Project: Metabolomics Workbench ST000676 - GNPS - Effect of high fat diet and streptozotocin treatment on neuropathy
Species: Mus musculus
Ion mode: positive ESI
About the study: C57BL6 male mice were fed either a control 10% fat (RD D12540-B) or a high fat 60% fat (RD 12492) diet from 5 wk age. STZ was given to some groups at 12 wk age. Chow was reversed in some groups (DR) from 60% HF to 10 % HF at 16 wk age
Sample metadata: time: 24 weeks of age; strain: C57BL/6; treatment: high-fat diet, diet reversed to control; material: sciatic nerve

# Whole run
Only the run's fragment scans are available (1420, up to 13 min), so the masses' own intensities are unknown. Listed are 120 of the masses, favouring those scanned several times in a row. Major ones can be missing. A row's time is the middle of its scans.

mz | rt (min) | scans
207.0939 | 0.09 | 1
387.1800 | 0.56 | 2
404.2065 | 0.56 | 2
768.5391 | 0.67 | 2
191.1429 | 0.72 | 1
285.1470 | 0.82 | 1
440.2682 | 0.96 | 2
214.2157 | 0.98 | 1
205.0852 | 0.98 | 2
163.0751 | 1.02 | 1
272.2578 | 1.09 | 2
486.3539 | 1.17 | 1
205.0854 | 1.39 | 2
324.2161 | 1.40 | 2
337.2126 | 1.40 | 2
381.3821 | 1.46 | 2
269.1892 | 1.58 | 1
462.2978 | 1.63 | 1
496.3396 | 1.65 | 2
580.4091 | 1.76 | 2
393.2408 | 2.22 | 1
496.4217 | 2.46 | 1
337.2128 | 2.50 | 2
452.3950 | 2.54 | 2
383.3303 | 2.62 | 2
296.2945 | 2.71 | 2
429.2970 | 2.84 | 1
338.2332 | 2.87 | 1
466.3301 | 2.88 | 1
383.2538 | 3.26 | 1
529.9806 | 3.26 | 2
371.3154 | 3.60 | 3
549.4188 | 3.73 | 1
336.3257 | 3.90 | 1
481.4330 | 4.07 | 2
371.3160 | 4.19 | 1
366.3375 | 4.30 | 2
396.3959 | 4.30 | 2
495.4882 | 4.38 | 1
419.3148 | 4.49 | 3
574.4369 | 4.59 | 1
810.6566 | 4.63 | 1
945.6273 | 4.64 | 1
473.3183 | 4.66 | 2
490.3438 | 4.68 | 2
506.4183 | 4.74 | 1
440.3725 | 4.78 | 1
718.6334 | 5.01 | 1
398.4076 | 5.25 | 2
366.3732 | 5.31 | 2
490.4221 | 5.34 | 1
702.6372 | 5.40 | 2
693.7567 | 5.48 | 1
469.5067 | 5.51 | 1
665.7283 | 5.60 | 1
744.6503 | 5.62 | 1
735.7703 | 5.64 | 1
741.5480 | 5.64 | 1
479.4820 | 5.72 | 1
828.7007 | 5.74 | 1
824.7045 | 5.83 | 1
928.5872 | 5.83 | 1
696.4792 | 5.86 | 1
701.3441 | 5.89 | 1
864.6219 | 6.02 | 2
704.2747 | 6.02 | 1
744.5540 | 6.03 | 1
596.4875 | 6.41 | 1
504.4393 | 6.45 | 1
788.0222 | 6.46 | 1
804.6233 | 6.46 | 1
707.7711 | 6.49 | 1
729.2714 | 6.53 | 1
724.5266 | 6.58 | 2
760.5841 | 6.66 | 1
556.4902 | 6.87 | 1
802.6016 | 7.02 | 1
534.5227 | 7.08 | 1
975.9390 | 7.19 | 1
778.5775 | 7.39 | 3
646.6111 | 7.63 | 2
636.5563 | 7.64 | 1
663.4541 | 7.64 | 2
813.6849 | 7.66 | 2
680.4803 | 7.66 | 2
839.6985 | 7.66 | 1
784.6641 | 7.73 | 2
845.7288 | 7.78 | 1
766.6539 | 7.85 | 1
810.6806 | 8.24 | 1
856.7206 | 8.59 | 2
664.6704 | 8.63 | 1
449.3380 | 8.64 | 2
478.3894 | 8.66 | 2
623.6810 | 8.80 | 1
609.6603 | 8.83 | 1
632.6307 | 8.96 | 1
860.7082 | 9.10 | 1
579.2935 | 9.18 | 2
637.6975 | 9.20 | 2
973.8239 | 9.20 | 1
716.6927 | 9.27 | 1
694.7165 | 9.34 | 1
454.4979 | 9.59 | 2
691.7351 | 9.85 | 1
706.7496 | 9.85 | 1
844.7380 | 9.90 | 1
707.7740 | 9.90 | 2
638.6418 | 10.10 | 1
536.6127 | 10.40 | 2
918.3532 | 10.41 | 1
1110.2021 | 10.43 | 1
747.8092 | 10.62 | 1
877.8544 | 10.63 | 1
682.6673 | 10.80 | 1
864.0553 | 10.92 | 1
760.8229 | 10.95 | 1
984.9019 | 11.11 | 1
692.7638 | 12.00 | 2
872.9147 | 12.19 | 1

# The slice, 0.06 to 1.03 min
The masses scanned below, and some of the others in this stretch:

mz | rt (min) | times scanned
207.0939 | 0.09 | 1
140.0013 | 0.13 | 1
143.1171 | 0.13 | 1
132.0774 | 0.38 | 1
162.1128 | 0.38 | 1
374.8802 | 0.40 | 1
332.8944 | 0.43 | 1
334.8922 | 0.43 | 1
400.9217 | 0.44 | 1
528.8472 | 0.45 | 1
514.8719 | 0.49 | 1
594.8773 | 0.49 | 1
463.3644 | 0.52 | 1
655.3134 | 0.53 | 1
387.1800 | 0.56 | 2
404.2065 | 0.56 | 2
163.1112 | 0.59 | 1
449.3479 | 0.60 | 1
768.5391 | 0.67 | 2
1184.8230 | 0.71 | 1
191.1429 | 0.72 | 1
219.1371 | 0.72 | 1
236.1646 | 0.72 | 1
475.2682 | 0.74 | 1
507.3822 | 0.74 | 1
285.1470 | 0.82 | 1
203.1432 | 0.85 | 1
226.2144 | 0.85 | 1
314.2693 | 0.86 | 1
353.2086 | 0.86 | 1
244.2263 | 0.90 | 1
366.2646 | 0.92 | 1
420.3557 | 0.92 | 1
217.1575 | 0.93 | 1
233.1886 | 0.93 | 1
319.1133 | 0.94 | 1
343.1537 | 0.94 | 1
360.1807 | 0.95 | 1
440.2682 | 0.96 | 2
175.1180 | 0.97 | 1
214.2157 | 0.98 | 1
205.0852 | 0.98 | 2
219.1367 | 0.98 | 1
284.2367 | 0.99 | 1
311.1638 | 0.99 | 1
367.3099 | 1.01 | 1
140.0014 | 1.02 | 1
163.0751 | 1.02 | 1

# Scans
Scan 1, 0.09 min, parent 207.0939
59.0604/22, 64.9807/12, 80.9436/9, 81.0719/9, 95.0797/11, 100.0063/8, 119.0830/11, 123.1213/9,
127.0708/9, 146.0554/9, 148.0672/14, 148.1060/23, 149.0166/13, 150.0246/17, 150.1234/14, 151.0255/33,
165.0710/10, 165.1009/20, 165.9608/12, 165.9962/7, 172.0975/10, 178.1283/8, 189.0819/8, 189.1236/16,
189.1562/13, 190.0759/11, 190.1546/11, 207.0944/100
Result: No confident formula. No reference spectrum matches.

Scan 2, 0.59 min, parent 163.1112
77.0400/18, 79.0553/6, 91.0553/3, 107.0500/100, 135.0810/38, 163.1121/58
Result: The ion is C11H15O+.
Peak formulas, by exact mass: 107.0500: C7H7O+ loss of C4H8 | 135.0810: C9H11O+ loss of C2H4 | 163.1121: C11H15O+ (precursor)

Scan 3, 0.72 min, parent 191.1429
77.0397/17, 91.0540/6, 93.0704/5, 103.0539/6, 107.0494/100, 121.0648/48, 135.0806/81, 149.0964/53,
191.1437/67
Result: The ion is C13H19O+.
Peak formulas, by exact mass: 91.0540: C7H7+ loss of C6H12O | 93.0704: C7H9+ loss of C6H10O | 103.0539: C8H7+ loss of C5H12O | 107.0494: C7H7O+ loss of C6H12 | 121.0648: C8H9O+ loss of C5H10 | 135.0806: C9H11O+ loss of C4H8 | 149.0964: C10H13O+ loss of C3H6 | 191.1437: C13H19O+ (precursor)

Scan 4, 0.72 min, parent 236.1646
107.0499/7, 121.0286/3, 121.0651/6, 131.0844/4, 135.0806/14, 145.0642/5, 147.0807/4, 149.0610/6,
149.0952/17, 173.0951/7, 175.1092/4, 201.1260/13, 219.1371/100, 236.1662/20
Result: The ion is C14H22NO2+.
Peak formulas, by exact mass: 107.0499: C7H7O+ loss of C7H15NO | 121.0651: C8H9O+ loss of C6H13NO | 135.0806: C9H11O+ loss of C5H11NO | 147.0807: C10H11O+ loss of C4H11NO | 149.0952: C10H13O+ loss of C4H9NO | 173.0951: C12H13O+ | 219.1371: C14H19O2+ loss of NH3 | 236.1662: C14H22NO2+ (precursor)

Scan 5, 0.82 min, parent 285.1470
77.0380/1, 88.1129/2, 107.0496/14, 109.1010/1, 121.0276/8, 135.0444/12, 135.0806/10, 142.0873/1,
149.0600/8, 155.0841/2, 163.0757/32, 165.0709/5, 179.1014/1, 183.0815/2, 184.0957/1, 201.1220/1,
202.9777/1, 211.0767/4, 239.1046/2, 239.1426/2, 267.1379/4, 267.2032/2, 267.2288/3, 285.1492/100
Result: C18H21O3+; most likely C18H20O3 as [M+H]+. No structure assigned.
Ranked candidates for C18H20O3 [M+H]+: 1,2-bis(4-ethoxyphenyl)ethanone, CCOc1ccc(CC(=O)c2ccc(OCC)cc2)cc1, p=0.15 | 2,2-bis(4-ethoxyphenyl)acetaldehyde, CCOc1ccc(C(C=O)c2ccc(OCC)cc2)cc1, p=0.09 | none of these, p=0.76
Peak formulas, by exact mass: 77.0380: C6H5+ | 107.0496: C7H7O+ loss of C11H14O2 | 121.0276: C7H5O2+ loss of C11H16O | 135.0444: C8H7O2+ loss of C10H14O | 135.0806: C9H11O+ loss of C9H10O2 | 149.0600: C9H9O2+ loss of C9H12O | 163.0757: C10H11O2+ loss of C8H10O | 183.0815: C13H11O+ loss of C5H10O2 | 211.0767: C14H11O2+ loss of C4H10O | 239.1426: C17H19O+ loss of CH2O2 | 267.1379: C18H19O2+ loss of H2O | 285.1492: C18H21O3+ (precursor)

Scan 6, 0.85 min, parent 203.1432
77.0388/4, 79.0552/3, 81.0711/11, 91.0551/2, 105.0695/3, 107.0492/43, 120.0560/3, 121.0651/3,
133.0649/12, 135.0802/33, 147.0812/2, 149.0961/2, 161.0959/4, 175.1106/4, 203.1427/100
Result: The ion is C14H19O+.
Peak formulas, by exact mass: 77.0388: C6H5+ loss of C8H14O | 79.0552: C6H7+ loss of C8H12O | 91.0551: C7H7+ loss of C7H12O | 105.0695: C8H9+ loss of C6H10O | 107.0492: C7H7O+ loss of C7H12 | 121.0651: C8H9O+ loss of C6H10 | 133.0649: C9H9O+ loss of C5H10 | 135.0802: C9H11O+ loss of C5H8 | 147.0812: C10H11O+ loss of C4H8 | 149.0961: C10H13O+ loss of C4H6 | 161.0959: C11H13O+ loss of C3H6 | 175.1106: C12H15O+ loss of C2H4 | 203.1427: C14H19O+ (precursor)

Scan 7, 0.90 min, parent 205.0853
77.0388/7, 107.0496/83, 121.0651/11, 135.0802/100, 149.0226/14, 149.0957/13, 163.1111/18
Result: The ion is C12H13O3+.
Peak formulas, by exact mass: 77.0388: C6H5+ loss of C6H8O3 | 107.0496: C7H7O+ loss of C5H6O2 | 121.0651: C8H9O+ loss of C4H4O2 | 135.0802: C9H11O+ loss of C3H2O2 | 149.0226: C8H5O3+ loss of C4H8 | 149.0957: C10H13O+ loss of C2O2

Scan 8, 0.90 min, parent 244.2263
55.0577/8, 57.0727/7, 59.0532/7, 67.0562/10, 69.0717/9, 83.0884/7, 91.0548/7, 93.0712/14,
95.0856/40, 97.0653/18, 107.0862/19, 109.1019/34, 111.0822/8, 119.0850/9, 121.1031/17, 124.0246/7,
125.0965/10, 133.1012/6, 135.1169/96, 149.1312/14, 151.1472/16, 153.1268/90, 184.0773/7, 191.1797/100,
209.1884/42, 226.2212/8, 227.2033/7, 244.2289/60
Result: Mass differences fit H2O + NH3 to 209.1884. Ranked ion formulas (unconfirmed): C14H30NO2+ 0.33. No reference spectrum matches.

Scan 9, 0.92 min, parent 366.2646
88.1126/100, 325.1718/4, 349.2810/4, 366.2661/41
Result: Ion formula probably C21H36NO4+.
Peak formulas, by exact mass: 88.1126: C5H14N+ | 366.2661: C21H36NO4+ (precursor)

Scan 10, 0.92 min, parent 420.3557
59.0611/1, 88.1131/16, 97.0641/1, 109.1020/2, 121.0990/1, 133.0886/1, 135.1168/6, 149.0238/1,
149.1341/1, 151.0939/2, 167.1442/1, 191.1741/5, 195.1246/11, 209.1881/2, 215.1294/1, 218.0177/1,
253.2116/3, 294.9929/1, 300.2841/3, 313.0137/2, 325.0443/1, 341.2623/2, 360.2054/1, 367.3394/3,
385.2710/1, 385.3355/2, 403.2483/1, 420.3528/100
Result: Fragments with one fitting formula: 135.1168 C10H15+, 109.1020 C8H13+, 88.1131 C5H14N+, 59.0611 C2H7N2+. No confident formula. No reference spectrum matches.

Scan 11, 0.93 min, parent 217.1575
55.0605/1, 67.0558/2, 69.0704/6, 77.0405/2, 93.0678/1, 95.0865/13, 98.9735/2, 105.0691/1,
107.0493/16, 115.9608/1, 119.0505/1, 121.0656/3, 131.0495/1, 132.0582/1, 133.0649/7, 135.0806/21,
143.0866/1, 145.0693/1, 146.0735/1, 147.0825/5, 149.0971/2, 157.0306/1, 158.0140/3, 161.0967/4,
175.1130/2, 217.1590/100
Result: The ion is C15H21O+.
Peak formulas, by exact mass: 69.0704: C5H9+ loss of C10H12O | 95.0865: C7H11+ loss of C8H10O | 105.0691: C8H9+ loss of C7H12O | 107.0493: C7H7O+ loss of C8H14 | 121.0656: C8H9O+ loss of C7H12 | 133.0649: C9H9O+ loss of C6H12 | 135.0806: C9H11O+ loss of C6H10 | 149.0971: C10H13O+ loss of C5H8 | 161.0967: C11H13O+ loss of C4H8 | 217.1590: C15H21O+ (precursor)

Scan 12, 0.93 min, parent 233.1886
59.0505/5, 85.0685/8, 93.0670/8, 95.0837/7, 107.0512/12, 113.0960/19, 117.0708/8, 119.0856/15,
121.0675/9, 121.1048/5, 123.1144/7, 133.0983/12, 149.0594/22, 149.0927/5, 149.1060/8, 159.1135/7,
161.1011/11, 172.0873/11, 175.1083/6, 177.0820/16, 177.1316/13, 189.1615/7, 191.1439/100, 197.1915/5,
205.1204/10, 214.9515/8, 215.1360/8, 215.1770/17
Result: Fragments with one fitting formula: 119.0856 C9H11+. Ranked ion formulas (unconfirmed): C16H25O+ 0.42. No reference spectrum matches.

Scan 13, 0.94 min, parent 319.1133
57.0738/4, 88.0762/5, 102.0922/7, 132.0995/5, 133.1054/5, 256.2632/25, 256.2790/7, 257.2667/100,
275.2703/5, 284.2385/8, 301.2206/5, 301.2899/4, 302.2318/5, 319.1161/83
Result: Fragments with one fitting formula: 102.0922 C5H12NO+, 88.0762 C4H10NO+. No confident formula. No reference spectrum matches.

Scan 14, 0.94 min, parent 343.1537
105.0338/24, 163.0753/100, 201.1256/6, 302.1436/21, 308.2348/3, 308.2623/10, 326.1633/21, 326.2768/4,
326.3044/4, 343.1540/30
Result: Likely Di(propylene glycol) dibenzoate, CC(COCC(C)OC(=O)c1ccccc1)OC(=O)c1ccccc1 or a close isomer (C20H22O5, [M+H]+). A better scan would help confirm this.
Ranked candidates for C20H22O5 [M+H]+: Di(propylene glycol) dibenzoate, CC(COCC(C)OC(=O)c1ccccc1)OC(=O)c1ccccc1, p=0.42 | 2-(2-benzoyloxypropoxy)propyl benzoate, CC(COC(=O)c1ccccc1)OCC(C)OC(=O)c1ccccc1, p=0.06 | 3-(3-benzoyloxypropoxy)propyl benzoate, O=C(OCCCOCCCOC(=O)c1ccccc1)c1ccccc1, p=0.05 | none of these, p=0.47
Peak formulas, by exact mass: 105.0338: C7H5O+ | 163.0753: C10H11O2+ loss of C10H12O3 | 343.1540: C20H23O5+ (precursor)

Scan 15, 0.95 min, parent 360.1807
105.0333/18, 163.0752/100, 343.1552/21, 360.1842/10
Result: Comes out with scan 14, and together they fit one molecule, C20H22O5, as [M+H]+ there and [M+NH4]+ here. [M+NH4]+ of C20H22O5; a weak lead is Di(propylene glycol) dibenzoate, CC(COCC(C)OC(=O)c1ccccc1)OC(=O)c1ccccc1 or something close to it.
Ranked candidates for C20H22O5 [M+NH4]+: Di(propylene glycol) dibenzoate, CC(COCC(C)OC(=O)c1ccccc1)OC(=O)c1ccccc1, p=0.40 | 3-(3-benzoyloxypropoxy)propyl benzoate, O=C(OCCCOCCCOC(=O)c1ccccc1)c1ccccc1, p=0.08 | 2-(2-benzoyloxypropoxy)propyl benzoate, CC(COC(=O)c1ccccc1)OCC(C)OC(=O)c1ccccc1, p=0.04 | 2-(1-benzoyloxypropan-2-yloxy)propyl benzoate, CC(COC(=O)c1ccccc1)OC(C)COC(=O)c1ccccc1, p=0.03 | none of these, p=0.45
Peak formulas, by exact mass: 105.0333: C7H5O+ | 163.0752: C10H11O2+ loss of C10H15NO3 | 343.1552: C20H23O5+ loss of NH3 | 360.1842: C20H26NO5+ (precursor)

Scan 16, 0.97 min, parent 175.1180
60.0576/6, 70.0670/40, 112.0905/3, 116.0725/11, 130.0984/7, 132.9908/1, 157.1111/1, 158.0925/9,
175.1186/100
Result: The ion is C6H15N4O2+. A better scan would help confirm this.

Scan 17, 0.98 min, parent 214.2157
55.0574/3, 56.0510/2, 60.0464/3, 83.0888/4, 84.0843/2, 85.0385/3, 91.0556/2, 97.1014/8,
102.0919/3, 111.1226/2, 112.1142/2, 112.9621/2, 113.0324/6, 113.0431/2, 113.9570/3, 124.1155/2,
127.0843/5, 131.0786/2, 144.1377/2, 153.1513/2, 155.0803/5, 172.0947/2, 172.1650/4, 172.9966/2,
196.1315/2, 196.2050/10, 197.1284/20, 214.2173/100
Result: Ion formula probably C13H28NO+.

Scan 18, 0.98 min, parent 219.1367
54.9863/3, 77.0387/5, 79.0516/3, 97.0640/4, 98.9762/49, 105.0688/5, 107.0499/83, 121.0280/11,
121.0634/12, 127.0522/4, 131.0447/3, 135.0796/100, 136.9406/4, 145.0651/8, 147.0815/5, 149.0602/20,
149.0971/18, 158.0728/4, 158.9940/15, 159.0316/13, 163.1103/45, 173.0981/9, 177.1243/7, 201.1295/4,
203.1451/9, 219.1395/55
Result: Ion formula probably C14H19O2+. A better scan would help confirm this.
Peak formulas, by exact mass: 77.0387: C6H5+ loss of C8H14O2 | 97.0640: C6H9O+ loss of C8H10O | 105.0688: C8H9+ loss of C6H10O2 | 107.0499: C7H7O+ loss of C7H12O | 121.0280: C7H5O2+ loss of C7H14 | 135.0796: C9H11O+ loss of C5H8O | 145.0651: C10H9O+ loss of C4H10O | 149.0602: C9H9O2+ loss of C5H10 | 219.1395: C14H19O2+ (precursor)

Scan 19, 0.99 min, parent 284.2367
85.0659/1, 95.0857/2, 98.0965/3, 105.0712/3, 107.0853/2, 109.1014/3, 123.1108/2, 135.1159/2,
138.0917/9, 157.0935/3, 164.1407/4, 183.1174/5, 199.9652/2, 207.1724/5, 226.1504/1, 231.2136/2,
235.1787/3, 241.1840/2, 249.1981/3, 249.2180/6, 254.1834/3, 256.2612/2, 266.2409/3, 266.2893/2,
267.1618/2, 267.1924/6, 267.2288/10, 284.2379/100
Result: Fragments with one fitting formula: 109.1014 C8H13+, 107.0853 C8H11+, 98.0965 C6H12N+, 95.0857 C7H11+. No confident formula. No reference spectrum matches.

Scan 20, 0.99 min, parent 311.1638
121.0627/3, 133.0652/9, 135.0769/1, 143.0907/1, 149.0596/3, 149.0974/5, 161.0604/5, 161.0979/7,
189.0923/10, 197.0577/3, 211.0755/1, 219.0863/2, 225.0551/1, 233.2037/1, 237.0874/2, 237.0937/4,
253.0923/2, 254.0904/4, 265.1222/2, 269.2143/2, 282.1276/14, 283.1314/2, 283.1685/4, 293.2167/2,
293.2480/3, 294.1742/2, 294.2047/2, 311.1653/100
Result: Ion formula probably C20H23O3+. A better scan would help confirm this.

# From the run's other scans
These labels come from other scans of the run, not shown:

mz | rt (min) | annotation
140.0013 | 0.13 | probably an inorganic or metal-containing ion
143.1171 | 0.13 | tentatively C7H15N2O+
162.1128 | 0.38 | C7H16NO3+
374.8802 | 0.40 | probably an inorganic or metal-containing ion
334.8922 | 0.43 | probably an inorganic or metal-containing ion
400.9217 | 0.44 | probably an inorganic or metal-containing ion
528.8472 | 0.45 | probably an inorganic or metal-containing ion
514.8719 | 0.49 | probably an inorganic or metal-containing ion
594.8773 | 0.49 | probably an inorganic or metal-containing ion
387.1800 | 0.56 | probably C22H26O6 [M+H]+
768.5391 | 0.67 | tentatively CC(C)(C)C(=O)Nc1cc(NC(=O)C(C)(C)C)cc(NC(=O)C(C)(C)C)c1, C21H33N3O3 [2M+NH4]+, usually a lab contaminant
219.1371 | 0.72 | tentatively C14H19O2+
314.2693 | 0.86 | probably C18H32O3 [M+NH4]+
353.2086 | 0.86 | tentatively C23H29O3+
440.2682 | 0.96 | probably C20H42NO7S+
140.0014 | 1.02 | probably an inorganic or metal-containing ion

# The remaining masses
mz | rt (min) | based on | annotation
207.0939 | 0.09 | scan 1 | unassigned
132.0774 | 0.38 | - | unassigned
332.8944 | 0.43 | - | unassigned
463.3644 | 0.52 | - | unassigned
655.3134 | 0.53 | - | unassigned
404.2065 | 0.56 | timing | probably [M+NH4]+ of the molecule that gives 387.1800 (C22H26O6)
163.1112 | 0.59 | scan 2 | C11H15O+
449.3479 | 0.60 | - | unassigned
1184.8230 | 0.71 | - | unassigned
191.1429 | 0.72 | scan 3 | C13H19O+
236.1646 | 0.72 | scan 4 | C14H22NO2+
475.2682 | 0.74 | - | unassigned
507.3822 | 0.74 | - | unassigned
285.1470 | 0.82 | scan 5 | probably C18H20O3 [M+H]+
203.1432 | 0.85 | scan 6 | C14H19O+
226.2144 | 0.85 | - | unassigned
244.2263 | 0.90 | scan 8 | unassigned
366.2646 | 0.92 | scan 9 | tentatively C21H36NO4+
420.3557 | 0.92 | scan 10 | unassigned
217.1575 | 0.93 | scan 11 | C15H21O+
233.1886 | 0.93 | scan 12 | unassigned
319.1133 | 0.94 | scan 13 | unassigned
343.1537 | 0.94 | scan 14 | likely Di(propylene glycol) dibenzoate or an isomer, C20H22O5 [M+H]+, usually a lab contaminant
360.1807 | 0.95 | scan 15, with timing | probably [M+NH4]+ of the molecule that gives 343.1537 (likely Di(propylene glycol) dibenzoate or an isomer), usually a lab contaminant
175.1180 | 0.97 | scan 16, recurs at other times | probably C6H15N4O2+ (perhaps background, or a peak's tail)
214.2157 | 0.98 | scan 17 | tentatively C13H28NO+
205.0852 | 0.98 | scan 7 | C12H13O3+
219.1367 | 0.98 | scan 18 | tentatively C14H19O2+
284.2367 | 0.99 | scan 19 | unassigned
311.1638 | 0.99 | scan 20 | tentatively C20H23O3+
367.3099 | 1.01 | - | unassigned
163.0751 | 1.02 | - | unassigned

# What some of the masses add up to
- At 0.56 min, 2 masses probably come from one molecule, C22H26O6: 387.1800 [M+H]+ and 404.2065 [M+NH4]+.
- At 0.94 min, 2 masses probably come from one molecule, likely Di(propylene glycol) dibenzoate or an isomer (C20H22O5), usually a lab contaminant: 343.1537 [M+H]+ and 360.1807 [M+NH4]+.